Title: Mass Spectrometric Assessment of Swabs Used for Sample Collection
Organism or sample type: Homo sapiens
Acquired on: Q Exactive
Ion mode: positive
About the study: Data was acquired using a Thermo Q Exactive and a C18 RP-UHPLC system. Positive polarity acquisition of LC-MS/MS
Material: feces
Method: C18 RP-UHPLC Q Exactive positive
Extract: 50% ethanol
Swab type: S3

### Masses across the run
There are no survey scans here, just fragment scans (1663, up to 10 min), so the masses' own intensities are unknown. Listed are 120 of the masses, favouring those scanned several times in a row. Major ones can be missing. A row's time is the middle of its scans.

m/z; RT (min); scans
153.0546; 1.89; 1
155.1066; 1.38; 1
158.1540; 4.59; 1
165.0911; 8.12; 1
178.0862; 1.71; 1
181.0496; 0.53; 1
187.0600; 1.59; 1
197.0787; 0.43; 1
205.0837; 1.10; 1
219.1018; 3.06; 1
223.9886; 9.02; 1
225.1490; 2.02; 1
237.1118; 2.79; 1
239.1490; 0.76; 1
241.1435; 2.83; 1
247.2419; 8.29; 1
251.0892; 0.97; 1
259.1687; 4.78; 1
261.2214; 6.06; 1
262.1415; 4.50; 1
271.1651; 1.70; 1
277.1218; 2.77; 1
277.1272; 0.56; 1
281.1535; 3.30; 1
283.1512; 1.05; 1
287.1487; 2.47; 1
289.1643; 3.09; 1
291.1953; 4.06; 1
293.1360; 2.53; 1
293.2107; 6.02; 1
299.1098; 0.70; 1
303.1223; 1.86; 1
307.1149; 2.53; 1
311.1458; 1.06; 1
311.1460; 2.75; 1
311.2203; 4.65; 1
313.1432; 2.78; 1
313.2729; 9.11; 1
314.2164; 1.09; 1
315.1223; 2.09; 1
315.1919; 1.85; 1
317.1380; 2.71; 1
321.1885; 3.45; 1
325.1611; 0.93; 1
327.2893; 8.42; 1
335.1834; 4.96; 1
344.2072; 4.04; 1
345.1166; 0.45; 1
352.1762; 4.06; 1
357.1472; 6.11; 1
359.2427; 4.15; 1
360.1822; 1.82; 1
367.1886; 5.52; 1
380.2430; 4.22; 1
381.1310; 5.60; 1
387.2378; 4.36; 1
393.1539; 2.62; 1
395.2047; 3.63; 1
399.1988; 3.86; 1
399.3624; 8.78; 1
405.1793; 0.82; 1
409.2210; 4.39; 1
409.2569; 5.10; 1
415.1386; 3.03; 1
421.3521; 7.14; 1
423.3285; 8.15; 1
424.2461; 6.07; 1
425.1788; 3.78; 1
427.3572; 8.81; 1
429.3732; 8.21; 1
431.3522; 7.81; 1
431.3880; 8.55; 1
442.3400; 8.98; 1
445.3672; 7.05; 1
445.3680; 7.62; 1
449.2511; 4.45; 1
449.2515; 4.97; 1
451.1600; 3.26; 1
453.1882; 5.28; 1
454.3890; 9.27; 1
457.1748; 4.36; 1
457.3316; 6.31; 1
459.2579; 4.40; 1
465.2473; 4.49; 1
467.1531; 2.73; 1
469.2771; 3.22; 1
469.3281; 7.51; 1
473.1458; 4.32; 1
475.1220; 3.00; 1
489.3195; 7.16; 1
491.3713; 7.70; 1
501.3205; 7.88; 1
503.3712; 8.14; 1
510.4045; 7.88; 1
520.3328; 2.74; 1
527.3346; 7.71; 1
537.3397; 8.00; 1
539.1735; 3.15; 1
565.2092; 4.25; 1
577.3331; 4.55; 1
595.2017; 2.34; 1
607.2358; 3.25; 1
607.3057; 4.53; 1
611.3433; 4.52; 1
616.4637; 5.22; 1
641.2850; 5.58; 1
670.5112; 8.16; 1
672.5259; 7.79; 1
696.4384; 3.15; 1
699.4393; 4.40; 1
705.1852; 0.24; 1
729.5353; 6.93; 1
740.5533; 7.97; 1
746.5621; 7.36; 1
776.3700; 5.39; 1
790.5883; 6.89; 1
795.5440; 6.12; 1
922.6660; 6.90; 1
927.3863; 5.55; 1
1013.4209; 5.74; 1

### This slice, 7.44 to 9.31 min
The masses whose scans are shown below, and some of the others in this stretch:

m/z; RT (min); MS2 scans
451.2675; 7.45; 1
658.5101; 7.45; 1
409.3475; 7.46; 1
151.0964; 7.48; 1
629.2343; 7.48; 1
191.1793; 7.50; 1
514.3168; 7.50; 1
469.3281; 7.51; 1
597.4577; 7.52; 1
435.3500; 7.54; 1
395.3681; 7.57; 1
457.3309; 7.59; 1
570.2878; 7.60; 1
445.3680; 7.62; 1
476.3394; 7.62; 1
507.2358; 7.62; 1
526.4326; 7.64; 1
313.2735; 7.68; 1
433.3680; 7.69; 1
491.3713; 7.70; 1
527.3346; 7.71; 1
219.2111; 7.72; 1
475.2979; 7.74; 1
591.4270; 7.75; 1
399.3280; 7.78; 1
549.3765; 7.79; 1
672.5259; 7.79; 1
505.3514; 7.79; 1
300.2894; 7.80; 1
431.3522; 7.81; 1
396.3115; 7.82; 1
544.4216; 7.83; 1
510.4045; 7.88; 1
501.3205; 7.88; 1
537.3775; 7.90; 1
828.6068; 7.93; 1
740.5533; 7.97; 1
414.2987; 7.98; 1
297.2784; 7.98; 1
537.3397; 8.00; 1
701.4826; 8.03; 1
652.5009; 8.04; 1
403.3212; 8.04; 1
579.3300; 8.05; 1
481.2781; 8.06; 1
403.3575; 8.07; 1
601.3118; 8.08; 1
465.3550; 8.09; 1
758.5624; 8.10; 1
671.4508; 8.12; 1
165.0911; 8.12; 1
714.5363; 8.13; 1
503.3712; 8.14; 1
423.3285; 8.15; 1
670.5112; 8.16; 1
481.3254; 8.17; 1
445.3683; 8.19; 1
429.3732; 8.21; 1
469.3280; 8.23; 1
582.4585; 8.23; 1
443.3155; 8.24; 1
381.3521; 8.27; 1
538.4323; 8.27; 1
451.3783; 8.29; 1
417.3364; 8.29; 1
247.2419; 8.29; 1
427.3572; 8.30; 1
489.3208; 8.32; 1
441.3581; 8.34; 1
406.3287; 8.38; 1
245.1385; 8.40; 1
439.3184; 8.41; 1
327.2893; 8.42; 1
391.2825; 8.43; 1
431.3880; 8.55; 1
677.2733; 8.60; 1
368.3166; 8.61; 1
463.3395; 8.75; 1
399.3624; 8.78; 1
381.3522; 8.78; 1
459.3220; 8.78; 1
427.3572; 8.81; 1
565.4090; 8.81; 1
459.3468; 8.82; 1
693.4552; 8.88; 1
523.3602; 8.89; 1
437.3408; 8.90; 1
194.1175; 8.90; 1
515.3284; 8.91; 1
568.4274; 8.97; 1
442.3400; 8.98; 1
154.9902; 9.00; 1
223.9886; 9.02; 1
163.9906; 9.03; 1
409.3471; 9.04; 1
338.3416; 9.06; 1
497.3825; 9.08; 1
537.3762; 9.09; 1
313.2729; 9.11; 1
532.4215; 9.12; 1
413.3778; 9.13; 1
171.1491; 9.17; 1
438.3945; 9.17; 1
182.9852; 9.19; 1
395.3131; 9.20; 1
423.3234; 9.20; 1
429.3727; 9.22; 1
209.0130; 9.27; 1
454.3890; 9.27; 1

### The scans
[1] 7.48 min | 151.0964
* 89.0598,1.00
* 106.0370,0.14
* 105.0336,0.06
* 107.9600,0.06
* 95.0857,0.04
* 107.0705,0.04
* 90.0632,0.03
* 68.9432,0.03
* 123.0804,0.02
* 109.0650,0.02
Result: [M+H]+ of C6H14O4, probably Triethylene glycol, OCCOCCOCCO. Likely class: Organooxygen compounds.
Fragment ions: 89.0598 C4H9O2+ (piece *CCOCCO)
Ranked candidates for C6H14O4 [M+H]+: Triethylene glycol, OCCOCCOCCO: 80%; other: 20%

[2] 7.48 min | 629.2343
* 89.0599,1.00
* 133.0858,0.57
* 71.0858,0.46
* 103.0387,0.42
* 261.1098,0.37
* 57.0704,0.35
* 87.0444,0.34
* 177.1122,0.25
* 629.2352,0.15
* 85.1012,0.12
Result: Small ions: 103.0387 C4H7O3+, 89.0599 C4H9O2+, 87.0444 C4H7O2+, 85.1012 C6H13+, 71.0858 C5H11+, 57.0704 C4H9+. Often a marker: 89.0599 (polyethylene glycol unit); isomers are possible. Formula candidates: C34H38NaO10+, score 0.14. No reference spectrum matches.

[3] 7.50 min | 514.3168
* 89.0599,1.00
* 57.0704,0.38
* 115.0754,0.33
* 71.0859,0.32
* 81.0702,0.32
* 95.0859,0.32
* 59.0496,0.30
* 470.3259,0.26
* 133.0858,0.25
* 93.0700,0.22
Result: Formula candidates: C30H44NO6+, score 0.78. Under C30H44NO6+: peaks explained: 470.3259 C29H44NO4+, 115.0754 C6H11O2+, 95.0859 C7H11+, 93.0700 C7H9+, 81.0702 C6H9+, 71.0859 C5H11+, 59.0496 C3H7O+, 57.0704 C4H9+. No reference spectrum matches.

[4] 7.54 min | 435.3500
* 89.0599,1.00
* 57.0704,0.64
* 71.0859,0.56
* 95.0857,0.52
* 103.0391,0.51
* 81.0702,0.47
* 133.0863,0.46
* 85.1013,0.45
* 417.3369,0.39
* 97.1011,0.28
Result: Small ions: 133.0863 C6H13O3+, 103.0391 C4H7O3+, 97.1011 C7H13+, 95.0857 C7H11+, 89.0599 C4H9O2+, 85.1013 C6H13+, 81.0702 C6H9+, 71.0859 C5H11+, 57.0704 C4H9+. Often a marker: 133.0863 (polyethylene glycol unit), 89.0599 (polyethylene glycol unit); isomers are possible. No formula scored well. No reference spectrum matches.

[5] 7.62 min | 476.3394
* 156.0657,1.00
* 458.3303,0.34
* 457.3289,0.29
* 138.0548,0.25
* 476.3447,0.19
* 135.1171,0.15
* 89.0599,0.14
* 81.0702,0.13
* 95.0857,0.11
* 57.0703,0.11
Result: Neutral losses: H2O to 458.3303. Formula candidates: C25H50NO5S+, score 0.73. Top candidate: [M+H]+ of C25H49NO5S. Under C25H50NO5S+: fragment formulas: 458.3303 C25H48NO4S+, 156.0657 C7H10NO3+, 138.0548 C7H8NO2+, 135.1171 C10H15+, 95.0857 C7H11+, 81.0702 C6H9+, 57.0703 C4H9+. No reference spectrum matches.

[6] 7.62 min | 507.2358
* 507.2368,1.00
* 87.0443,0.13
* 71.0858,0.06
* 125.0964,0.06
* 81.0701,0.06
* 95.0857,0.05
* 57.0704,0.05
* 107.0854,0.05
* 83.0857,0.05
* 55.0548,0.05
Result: Formula candidates: C28H36NaO7+, score 0.50. Top candidate: [M+Na]+ of C28H36O7. Under C28H36NaO7+: assigned ions: 125.0964 C8H13O+, 107.0854 C8H11+, 95.0857 C7H11+, 87.0443 C4H7O2+, 83.0857 C6H11+, 81.0701 C6H9+, 71.0858 C5H11+, 57.0704 C4H9+, 55.0548 C4H7+. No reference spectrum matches.

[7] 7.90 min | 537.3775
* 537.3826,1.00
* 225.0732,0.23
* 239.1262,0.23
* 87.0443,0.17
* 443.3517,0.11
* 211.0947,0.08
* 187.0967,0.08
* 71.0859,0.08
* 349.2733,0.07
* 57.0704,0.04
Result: Small ions: 87.0443 C4H7O2+, 71.0859 C5H11+, 57.0704 C4H9+. No formula scored well. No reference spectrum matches.

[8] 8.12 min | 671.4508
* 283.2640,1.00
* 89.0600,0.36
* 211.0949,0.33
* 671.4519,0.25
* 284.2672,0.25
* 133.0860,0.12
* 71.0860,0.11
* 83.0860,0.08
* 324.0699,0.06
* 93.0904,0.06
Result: Small ions: 133.0860 C6H13O3+, 89.0600 C4H9O2+, 83.0860 C6H11+, 71.0860 C5H11+. Often a marker: 89.0600 (polyethylene glycol unit); isomers are possible. No formula scored well. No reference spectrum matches.

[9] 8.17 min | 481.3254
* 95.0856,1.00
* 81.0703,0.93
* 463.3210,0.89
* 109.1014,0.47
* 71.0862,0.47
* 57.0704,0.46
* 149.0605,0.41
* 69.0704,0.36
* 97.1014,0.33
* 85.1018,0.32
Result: Small ions: 109.1014 C8H13+, 97.1014 C7H13+, 95.0856 C7H11+, 85.1018 C6H13+, 81.0703 C6H9+, 71.0862 C5H11+, 69.0704 C5H9+, 57.0704 C4H9+. No formula scored well. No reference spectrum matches.

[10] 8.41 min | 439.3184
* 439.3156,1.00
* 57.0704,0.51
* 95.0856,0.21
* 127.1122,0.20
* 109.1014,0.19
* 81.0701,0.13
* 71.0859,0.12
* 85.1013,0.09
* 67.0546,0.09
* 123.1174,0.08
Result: Small ions: 127.1122 C8H15O+, 123.1174 C9H15+, 109.1014 C8H13+, 95.0856 C7H11+, 85.1013 C6H13+, 81.0701 C6H9+, 71.0859 C5H11+, 67.0546 C5H7+, 57.0704 C4H9+. Formula candidates: C29H43O3+, score 0.38. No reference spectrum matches.

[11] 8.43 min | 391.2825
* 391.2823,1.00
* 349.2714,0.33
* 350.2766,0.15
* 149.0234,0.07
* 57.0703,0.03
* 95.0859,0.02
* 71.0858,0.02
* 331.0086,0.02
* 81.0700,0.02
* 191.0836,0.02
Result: Neutral losses: C2H2O to 349.2714. Small ions: 95.0859 C7H11+, 81.0700 C6H9+, 71.0858 C5H11+, 57.0703 C4H9+. No formula scored well. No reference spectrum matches.

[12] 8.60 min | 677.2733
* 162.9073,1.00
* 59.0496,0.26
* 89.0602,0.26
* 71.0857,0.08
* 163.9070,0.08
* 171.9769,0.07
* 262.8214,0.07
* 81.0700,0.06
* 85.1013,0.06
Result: Small ions: 89.0602 C4H9O2+, 85.1013 C6H13+, 81.0700 C6H9+, 71.0857 C5H11+, 59.0496 C3H7O+. Often a marker: 89.0602 (polyethylene glycol unit); isomers are possible. No formula scored well. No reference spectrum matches.

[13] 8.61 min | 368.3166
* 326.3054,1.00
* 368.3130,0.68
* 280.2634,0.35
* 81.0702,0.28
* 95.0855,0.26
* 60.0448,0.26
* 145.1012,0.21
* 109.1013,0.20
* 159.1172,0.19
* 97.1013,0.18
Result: Neutral losses: C2H2O to 326.3054. Formula candidates: C22H42NO3+, score 0.87. Top candidate: [M+H]+ of C22H41NO3. Under C22H42NO3+: fragment formulas: 326.3054 C20H40NO2+, 280.2634 C18H34NO+, 159.1172 C12H15+, 145.1012 C11H13+, 109.1013 C8H13+, 97.1013 C7H13+, 95.0855 C7H11+, 81.0702 C6H9+, 60.0448 C2H6NO+. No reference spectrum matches.

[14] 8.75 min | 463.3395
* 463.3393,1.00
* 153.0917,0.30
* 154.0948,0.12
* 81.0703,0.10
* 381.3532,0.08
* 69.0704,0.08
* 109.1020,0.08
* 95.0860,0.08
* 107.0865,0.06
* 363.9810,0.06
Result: Small ions: 153.0917 C9H13O2+, 109.1020 C8H13+, 95.0860 C7H11+, 81.0703 C6H9+, 69.0704 C5H9+. No formula scored well. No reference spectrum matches.

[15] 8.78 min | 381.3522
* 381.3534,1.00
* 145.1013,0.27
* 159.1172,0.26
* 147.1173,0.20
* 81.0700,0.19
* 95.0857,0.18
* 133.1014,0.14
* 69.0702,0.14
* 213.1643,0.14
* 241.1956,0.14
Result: Ion C28H45+, likely [M+H-2H2O]+ of C28H48O2; structure open. Likely class: Steroids and steroid derivatives.
Fragment ions: 69.0702 C5H9+; 81.0700 C6H9+; 95.0857 C7H11+; 133.1014 C10H13+; 145.1013 C11H13+; 147.1173 C11H15+; 159.1172 C12H15+; 213.1643 C16H21+; 241.1956 C18H25+; 381.3534 C28H45+ precursor

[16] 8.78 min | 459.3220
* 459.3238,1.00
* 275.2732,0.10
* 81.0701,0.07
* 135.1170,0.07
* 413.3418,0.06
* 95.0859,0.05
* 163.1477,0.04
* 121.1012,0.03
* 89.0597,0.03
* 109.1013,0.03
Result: Small ions: 163.1477 C12H19+, 135.1170 C10H15+, 121.1012 C9H13+, 109.1013 C8H13+, 95.0859 C7H11+, 89.0597 C4H9O2+, 81.0701 C6H9+. Often a marker: 89.0597 (polyethylene glycol unit); isomers are possible. No formula scored well. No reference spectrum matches.

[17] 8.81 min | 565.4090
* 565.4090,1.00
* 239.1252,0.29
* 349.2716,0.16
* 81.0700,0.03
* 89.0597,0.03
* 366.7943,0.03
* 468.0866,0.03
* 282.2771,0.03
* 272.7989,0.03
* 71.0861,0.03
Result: Small ions: 89.0597 C4H9O2+, 81.0700 C6H9+, 71.0861 C5H11+. No formula scored well. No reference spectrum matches.

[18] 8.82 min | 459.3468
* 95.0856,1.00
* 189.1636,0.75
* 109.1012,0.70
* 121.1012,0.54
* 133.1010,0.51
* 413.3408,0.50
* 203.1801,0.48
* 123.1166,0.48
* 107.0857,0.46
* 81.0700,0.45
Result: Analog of Ursolic acid (CC1CCC2(C(=O)O)CCC3(C)C(=CCC4C5(C)CCC(O)C(C)(C)C5CCC43C)C2C1C); mass difference +1.9793, +O -CH2. So [M+H]+ of C29H46O4. The scaffold is a hypothesis.
Fragment ions: 81.0700 C6H9+; 95.0856 C7H11+; 107.0857 C8H11+; 109.1012 C8H13+; 121.1012 C9H13+; 123.1166 C9H15+; 133.1010 C10H13+; 189.1636 C14H21+; 203.1801 C15H23+; 413.3408 C28H45O2+ (CH2O2 lost)

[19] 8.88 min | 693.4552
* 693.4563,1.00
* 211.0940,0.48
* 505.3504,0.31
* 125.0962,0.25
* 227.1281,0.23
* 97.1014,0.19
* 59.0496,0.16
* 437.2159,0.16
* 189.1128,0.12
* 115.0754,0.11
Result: Best ion formula, uncertain: C37H66NaO10+.
Fragment ions: 59.0496 C3H7O+; 97.1014 C7H13+; 115.0754 C6H11O2+; 125.0962 C8H13O+; 189.1128 C9H17O4+; 211.0940 C9H16NaO4+; 227.1281 C12H19O4+; 437.2159 C21H34NaO8+; 693.4563 C37H66NaO10+ precursor

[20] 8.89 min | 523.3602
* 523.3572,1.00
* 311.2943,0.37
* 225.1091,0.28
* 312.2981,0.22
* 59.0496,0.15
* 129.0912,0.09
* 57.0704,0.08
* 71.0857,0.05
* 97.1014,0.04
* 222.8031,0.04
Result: Small ions: 129.0912 C7H13O2+, 97.1014 C7H13+, 71.0857 C5H11+, 59.0496 C3H7O+, 57.0704 C4H9+. No formula scored well. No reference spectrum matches.

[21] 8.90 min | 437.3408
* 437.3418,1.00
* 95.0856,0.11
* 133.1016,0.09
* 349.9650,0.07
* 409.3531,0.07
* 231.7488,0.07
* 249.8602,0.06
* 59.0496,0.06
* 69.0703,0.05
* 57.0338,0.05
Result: Best ion formula, uncertain: C30H45O2+.
Fragment ions: 57.0338 C3H5O+; 59.0496 C3H7O+; 69.0703 C5H9+; 95.0856 C7H11+; 133.1016 C10H13+; 437.3418 C30H45O2+ precursor

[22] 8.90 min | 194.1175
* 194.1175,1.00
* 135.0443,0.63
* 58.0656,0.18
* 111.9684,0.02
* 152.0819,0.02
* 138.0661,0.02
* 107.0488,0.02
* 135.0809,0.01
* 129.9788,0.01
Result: Tentatively (4-carboxyphenyl)methyl-trimethylazanium, C[N+](C)(C)Cc1ccc(C(=O)O)cc1 (C11H16NO2, [M]+).
Fragment ions: 58.0656 C3H8N+; 135.0443 C8H7O2+ (C3H9N lost); 194.1175 C11H16NO2+ precursor
Ranked candidates for C11H16NO2 [M]+: (4-carboxyphenyl)methyl-trimethylazanium, C[N+](C)(C)Cc1ccc(C(=O)O)cc1: 58%; (3-carboxyphenyl)methyl-trimethylazanium, C[N+](C)(C)Cc1cccc(C(=O)O)c1: 6%; other: 36%

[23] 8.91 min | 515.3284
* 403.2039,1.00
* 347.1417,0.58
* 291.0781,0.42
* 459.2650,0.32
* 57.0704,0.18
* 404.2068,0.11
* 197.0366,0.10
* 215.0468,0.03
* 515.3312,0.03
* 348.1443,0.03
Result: Ion C31H48O4P+, likely [M+H]+ of C31H47O4P; structure open.
Fragment ions: 57.0704 C4H9+; 197.0366 C9H10O3P+; 291.0781 C15H16O4P+; 347.1417 C19H24O4P+; 403.2039 C23H32O4P+; 459.2650 C27H40O4P+ (C4H8 lost); 515.3312 C31H48O4P+ precursor

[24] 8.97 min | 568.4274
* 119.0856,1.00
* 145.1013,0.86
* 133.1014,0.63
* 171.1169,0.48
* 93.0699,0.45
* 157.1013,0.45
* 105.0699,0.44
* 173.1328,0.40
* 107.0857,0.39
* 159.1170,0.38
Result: Small ions: 173.1328 C13H17+, 171.1169 C13H15+, 159.1170 C12H15+, 157.1013 C12H13+, 145.1013 C11H13+, 133.1014 C10H13+, 119.0856 C9H11+, 107.0857 C8H11+, 105.0699 C8H9+, 93.0699 C7H9+. Formula candidates: C36H59NO2P+, score 0.14. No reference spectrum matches.

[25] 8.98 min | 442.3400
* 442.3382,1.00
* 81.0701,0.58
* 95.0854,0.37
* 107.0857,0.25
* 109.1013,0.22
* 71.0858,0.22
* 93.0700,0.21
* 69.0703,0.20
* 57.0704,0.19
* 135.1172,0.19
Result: Small ions: 135.1172 C10H15+, 109.1013 C8H13+, 107.0857 C8H11+, 95.0854 C7H11+, 93.0700 C7H9+, 81.0701 C6H9+, 71.0858 C5H11+, 69.0703 C5H9+, 57.0704 C4H9+. No formula scored well. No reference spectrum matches.

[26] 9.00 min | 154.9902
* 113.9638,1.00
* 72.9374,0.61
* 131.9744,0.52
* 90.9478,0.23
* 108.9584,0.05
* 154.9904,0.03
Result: Likely inorganic or metal-containing ion.

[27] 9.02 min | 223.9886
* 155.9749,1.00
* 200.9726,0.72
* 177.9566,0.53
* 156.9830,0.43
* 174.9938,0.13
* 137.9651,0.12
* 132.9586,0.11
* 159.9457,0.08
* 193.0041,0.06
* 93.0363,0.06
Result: Likely inorganic or metal-containing ion.

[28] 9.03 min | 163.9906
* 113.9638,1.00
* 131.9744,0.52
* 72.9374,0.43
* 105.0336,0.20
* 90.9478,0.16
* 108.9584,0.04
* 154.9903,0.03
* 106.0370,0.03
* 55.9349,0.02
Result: Likely inorganic or metal-containing ion.

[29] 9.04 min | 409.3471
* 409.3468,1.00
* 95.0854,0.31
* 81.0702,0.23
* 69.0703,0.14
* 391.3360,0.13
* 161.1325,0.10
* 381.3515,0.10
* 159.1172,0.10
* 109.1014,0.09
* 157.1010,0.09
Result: Best ion formula, uncertain: C29H45O+.
Fragment ions: 69.0703 C5H9+; 81.0702 C6H9+; 95.0854 C7H11+; 109.1014 C8H13+; 157.1010 C12H13+; 159.1172 C12H15+; 161.1325 C12H17+; 381.3515 C28H45+ (CO lost); 391.3360 C29H43+ (H2O lost); 409.3468 C29H45O+ precursor

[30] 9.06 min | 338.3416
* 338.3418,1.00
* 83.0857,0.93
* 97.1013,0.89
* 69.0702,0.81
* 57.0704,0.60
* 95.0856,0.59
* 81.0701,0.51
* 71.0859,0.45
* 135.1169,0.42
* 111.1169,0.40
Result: Ion C22H44NO+, likely [M+H]+ of C22H43NO; structure open. Likely class: Fatty Acyls.
Fragment ions: 57.0704 C4H9+; 69.0702 C5H9+; 71.0859 C5H11+; 81.0701 C6H9+; 83.0857 C6H11+; 95.0856 C7H11+; 97.1013 C7H13+; 111.1169 C8H15+; 135.1169 C10H15+; 338.3418 C22H44NO+ precursor

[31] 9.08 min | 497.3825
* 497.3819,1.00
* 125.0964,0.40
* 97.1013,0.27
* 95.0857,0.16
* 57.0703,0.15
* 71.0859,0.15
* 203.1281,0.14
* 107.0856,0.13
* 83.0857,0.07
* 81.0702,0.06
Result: Best ion formula, uncertain: C29H53O6+.
Fragment ions: 57.0703 C4H9+; 71.0859 C5H11+; 81.0702 C6H9+; 83.0857 C6H11+; 95.0857 C7H11+; 97.1013 C7H13+; 107.0856 C8H11+; 125.0964 C8H13O+; 203.1281 C10H19O4+; 497.3819 C29H53O6+ precursor

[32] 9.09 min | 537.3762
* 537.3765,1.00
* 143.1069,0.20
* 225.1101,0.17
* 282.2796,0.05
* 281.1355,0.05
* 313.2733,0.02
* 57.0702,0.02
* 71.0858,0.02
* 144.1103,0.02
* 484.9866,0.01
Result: Best ion formula, uncertain: C29H54NaO7+.
Fragment ions: 57.0702 C4H9+; 71.0858 C5H11+; 143.1069 C8H15O2+; 225.1101 C10H18NaO4+; 281.1355 C13H22NaO5+; 313.2733 C19H37O3+; 537.3765 C29H54NaO7+ precursor

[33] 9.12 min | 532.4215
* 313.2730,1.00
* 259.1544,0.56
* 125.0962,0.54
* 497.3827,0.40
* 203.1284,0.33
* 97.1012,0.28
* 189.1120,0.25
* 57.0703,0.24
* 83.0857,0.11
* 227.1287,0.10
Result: Ion C29H58NO7+, likely [M+NH4]+ of C29H54O7; structure open. Likely class: Glycerolipids.
Fragment ions: 57.0703 C4H9+; 83.0857 C6H11+; 97.1012 C7H13+; 125.0962 C8H13O+; 189.1120 C9H17O4+; 203.1284 C10H19O4+; 227.1287 C12H19O4+; 259.1544 C13H23O5+; 313.2730 C19H37O3+; 497.3827 C29H53O6+ (H2O + NH3 lost)
Ranked candidates for C29H54O7 [M+NH4]+: CCCCCCCCCCCCCCCC(=O)OCC(CO)OC(=O)CCCCCCCC(=O)OC (in silico): 5%; CCCCCCCCCCCCCCCC(=O)OC(CO)COC(=O)CCCCCCCC(=O)OC (in silico): 5%; other: 90%

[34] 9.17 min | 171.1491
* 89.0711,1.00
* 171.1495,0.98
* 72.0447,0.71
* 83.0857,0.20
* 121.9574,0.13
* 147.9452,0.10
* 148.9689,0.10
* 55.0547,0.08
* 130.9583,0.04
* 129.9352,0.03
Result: Ion C9H19N2O+, likely [M+H]+ of C9H18N2O; structure open.
Fragment ions: 55.0547 C4H7+; 72.0447 C3H6NO+ (C6H13N lost); 83.0857 C6H11+ (C3H8N2O lost); 89.0711 C3H9N2O+ (C6H10 lost); 171.1495 C9H19N2O+ precursor
Ranked candidates for C9H18N2O [M+H]+: 3-Cyclohexyl-1,1-dimethylurea, CN(C)C(=O)NC1CCCCC1: 27%; other: 73%

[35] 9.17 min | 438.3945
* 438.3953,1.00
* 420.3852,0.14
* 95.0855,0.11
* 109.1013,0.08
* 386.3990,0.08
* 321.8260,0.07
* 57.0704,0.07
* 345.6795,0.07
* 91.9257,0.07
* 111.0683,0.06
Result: The ion is C27H52NO3+.
Fragment ions: 57.0704 C4H9+; 95.0855 C7H11+; 109.1013 C8H13+; 420.3852 C27H50NO2+ (H2O lost); 438.3953 C27H52NO3+ precursor
Ranked candidates for C27H48O3 [M+NH4]+: Cholestane-3,5,6-triol, CC(C)CCCC(C)C1CCC2C3CC(O)C4(O)CC(O)CCC4(C)C3CCC12C: 28%; other: 72%

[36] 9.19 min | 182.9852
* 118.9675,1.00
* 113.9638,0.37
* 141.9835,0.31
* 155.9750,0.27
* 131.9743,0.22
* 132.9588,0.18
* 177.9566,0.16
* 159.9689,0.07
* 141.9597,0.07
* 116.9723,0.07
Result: Likely inorganic or metal-containing ion.

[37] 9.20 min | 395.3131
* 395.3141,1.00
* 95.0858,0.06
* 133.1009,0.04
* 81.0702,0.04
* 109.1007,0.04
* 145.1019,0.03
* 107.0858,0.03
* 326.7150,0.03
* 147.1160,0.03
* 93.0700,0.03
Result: Best ion formula, uncertain: C22H44NaO4+.
Fragment ions: 81.0702 C6H9+; 93.0700 C7H9+; 95.0858 C7H11+; 107.0858 C8H11+; 109.1007 C8H13+; 133.1009 C10H13+; 145.1019 C11H13+; 395.3141 C22H44NaO4+ precursor
Ranked candidates for C22H44O4 [M+Na]+: butyl 9,10-dihydroxyoctadecanoate, CCCCCCCCC(O)C(O)CCCCCCCC(=O)OCCCC: 12%; other: 88%

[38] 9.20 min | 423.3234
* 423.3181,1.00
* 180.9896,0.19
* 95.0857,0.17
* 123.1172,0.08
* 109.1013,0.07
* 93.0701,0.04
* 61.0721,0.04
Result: Small ions: 123.1172 C9H15+, 109.1013 C8H13+, 95.0857 C7H11+, 93.0701 C7H9+. No formula scored well. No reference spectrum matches.

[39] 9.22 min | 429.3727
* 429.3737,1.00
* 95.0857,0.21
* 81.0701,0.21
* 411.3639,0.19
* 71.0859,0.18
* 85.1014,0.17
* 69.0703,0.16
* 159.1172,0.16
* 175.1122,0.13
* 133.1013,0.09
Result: [M+H]+ of C29H48O2; a weak lead is CCC(CCC(C)C1CCC2C3C(=O)C=C4CC(O)CCC4(C)C3CCC12C)C(C)C or something close to it. Likely class: Steroids and steroid derivatives.
Fragment ions: 69.0703 C5H9+; 71.0859 C5H11+; 81.0701 C6H9+; 85.1014 C6H13+; 95.0857 C7H11+; 133.1013 C10H13+; 159.1172 C12H15+; 175.1122 C12H15O+; 411.3639 C29H47O+ (H2O lost); 429.3737 C29H49O2+ precursor
Ranked candidates for C29H48O2 [M+H]+: CCC(CCC(C)C1CCC2C3C(=O)C=C4CC(O)CCC4(C)C3CCC12C)C(C)C: 28%; Stigmastane-3,6-dione, CCC(CCC(C)C1CCC2C3CC(=O)C4CC(=O)CCC4(C)C3CCC12C)C(C)C: 8%; CCC(CCC(C)C1CCC2C3C(C=O)=C4CC(O)CCC4(C)C3CCC12C)C(C)C: 4%; CCC(CCC(C)C1CCC2C3C(=O)C(=O)C4CCCCC4(C)C3CCC12C)C(C)C: 3%; other: 57%

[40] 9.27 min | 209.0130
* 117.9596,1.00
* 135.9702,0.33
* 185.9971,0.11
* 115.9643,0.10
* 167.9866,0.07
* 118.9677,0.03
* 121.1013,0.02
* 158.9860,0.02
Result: Likely inorganic or metal-containing ion.

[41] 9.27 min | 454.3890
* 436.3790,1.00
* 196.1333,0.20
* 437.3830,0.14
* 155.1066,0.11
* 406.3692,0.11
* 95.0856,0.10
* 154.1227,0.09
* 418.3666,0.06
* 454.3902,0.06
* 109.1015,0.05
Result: The ion is C27H52NO4+.
Fragment ions: 95.0856 C7H11+; 109.1015 C8H13+; 154.1227 C9H16NO+; 155.1066 C9H15O2+; 196.1333 C11H18NO2+; 406.3692 C26H48NO2+ (CH4O2 lost); 418.3666 C27H48NO2+ (2 H2O lost); 436.3790 C27H50NO3+ (H2O lost); 454.3902 C27H52NO4+ precursor

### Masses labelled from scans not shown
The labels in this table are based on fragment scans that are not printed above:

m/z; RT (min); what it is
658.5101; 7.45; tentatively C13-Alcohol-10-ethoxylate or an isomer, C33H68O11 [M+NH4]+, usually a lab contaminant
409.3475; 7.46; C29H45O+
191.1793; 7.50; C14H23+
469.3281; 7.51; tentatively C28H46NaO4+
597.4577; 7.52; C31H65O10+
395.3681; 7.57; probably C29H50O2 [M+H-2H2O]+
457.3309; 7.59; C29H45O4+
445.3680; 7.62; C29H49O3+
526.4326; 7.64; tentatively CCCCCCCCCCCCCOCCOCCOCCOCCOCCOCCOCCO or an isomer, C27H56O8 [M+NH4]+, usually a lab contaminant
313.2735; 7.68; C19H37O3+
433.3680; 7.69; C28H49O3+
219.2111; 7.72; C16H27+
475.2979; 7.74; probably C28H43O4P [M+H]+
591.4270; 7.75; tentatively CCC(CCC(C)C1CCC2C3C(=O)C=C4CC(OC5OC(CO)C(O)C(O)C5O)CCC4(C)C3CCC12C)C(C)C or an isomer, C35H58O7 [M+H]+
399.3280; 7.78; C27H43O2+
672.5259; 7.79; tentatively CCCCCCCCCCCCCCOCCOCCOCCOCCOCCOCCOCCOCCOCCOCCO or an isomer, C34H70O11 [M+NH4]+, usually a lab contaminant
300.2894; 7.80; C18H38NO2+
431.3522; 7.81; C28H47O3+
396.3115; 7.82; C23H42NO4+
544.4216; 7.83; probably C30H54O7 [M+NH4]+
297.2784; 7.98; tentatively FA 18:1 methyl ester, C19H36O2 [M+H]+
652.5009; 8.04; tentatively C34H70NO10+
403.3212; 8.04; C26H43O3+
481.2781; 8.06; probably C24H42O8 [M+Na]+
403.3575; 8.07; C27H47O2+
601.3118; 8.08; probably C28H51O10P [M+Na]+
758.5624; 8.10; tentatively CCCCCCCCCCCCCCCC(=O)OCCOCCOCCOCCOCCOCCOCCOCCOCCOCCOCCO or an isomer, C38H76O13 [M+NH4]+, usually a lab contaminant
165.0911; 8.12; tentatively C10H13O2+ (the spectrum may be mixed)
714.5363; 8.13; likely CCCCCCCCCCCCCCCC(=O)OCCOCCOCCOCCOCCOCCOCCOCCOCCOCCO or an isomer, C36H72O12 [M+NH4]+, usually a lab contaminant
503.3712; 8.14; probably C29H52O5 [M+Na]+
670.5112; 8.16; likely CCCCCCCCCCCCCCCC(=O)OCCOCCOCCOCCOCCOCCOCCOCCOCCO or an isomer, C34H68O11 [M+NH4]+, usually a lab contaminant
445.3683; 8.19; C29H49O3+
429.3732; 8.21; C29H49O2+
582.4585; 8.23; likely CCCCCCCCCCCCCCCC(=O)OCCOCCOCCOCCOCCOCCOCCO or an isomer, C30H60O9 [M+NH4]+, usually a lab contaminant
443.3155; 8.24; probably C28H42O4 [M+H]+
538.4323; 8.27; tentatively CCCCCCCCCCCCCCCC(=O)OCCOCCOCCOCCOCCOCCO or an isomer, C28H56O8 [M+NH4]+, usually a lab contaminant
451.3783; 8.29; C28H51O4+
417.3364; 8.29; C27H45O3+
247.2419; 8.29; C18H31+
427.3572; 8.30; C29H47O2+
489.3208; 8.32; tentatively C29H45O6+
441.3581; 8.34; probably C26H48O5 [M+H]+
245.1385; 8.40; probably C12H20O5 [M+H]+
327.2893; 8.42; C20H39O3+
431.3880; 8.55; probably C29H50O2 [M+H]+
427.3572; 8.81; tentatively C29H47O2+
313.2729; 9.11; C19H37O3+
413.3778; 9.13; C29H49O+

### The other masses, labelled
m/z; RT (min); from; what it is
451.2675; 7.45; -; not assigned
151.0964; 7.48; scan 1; likely Triethylene glycol, C6H14O4 [M+H]+, usually a lab contaminant
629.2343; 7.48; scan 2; not assigned
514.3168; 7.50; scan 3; not assigned
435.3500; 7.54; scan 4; not assigned
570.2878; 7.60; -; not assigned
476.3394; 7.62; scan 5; not assigned
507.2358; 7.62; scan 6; not assigned
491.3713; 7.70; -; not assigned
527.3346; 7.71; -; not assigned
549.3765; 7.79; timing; probably [M+Na]+ of the molecule that gives 544.4216 (C30H54O7)
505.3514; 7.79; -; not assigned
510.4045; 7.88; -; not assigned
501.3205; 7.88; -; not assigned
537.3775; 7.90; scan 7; not assigned
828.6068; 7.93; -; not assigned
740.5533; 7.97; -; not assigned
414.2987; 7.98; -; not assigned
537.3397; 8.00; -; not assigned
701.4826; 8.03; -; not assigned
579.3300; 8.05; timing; probably [M+H]+ of the molecule that gives 601.3118 (C28H51O10P)
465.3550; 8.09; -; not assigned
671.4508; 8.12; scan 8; not assigned
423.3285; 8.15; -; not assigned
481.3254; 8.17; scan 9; not assigned
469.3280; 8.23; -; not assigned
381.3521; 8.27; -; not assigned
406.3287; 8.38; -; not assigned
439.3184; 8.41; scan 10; not assigned
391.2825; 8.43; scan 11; not assigned
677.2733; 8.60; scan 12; not assigned
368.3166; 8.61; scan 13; not assigned
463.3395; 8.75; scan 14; not assigned
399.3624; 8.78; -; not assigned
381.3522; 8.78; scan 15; probably C28H48O2 [M+H-2H2O]+
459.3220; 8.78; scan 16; not assigned
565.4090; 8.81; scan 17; not assigned
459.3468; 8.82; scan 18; probably C29H46O4 [M+H]+
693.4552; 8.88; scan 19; tentatively C37H66NaO10+
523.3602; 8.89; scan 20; not assigned
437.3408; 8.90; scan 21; tentatively C30H45O2+
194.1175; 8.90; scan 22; tentatively (4-carboxyphenyl)methyl-trimethylazanium, C11H16NO2 [M]+, usually a lab contaminant
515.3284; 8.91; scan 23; probably C31H47O4P [M+H]+
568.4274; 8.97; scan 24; not assigned
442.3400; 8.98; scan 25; not assigned
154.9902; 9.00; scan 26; probably an inorganic or metal-containing ion
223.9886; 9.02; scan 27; probably an inorganic or metal-containing ion
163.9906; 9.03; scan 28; probably an inorganic or metal-containing ion
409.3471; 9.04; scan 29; tentatively C29H45O+
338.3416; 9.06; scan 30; probably C22H43NO [M+H]+
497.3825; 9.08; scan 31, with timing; probably [M+H-H2O]+ of the molecule that gives 532.4215 (C29H54O7)
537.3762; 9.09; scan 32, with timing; probably [M+Na]+ of the molecule that gives 532.4215 (C29H54O7)
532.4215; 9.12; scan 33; probably C29H54O7 [M+NH4]+
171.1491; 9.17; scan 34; probably C9H18N2O [M+H]+
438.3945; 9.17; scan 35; C27H52NO3+
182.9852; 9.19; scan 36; probably an inorganic or metal-containing ion
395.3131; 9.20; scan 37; tentatively C22H44NaO4+
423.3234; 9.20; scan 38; not assigned
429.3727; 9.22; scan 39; tentatively CCC(CCC(C)C1CCC2C3C(=O)C=C4CC(O)CCC4(C)C3CCC12C)C(C)C or an isomer, C29H48O2 [M+H]+
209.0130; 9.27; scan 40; probably an inorganic or metal-containing ion
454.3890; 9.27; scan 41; C27H52NO4+

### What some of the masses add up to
- At 7.83 min, 2 masses probably come from one molecule, C30H54O7: 544.4216 [M+NH4]+ and 549.3765 [M+Na]+.
- At 8.08 min, 2 masses probably come from one molecule, C28H51O10P: 601.3118 [M+Na]+ and 579.3300 [M+H]+.
- At 9.12 min, 3 masses probably come from one molecule, C29H54O7: 532.4215 [M+NH4]+, 537.3762 [M+Na]+ and 497.3825 [M+H-H2O]+.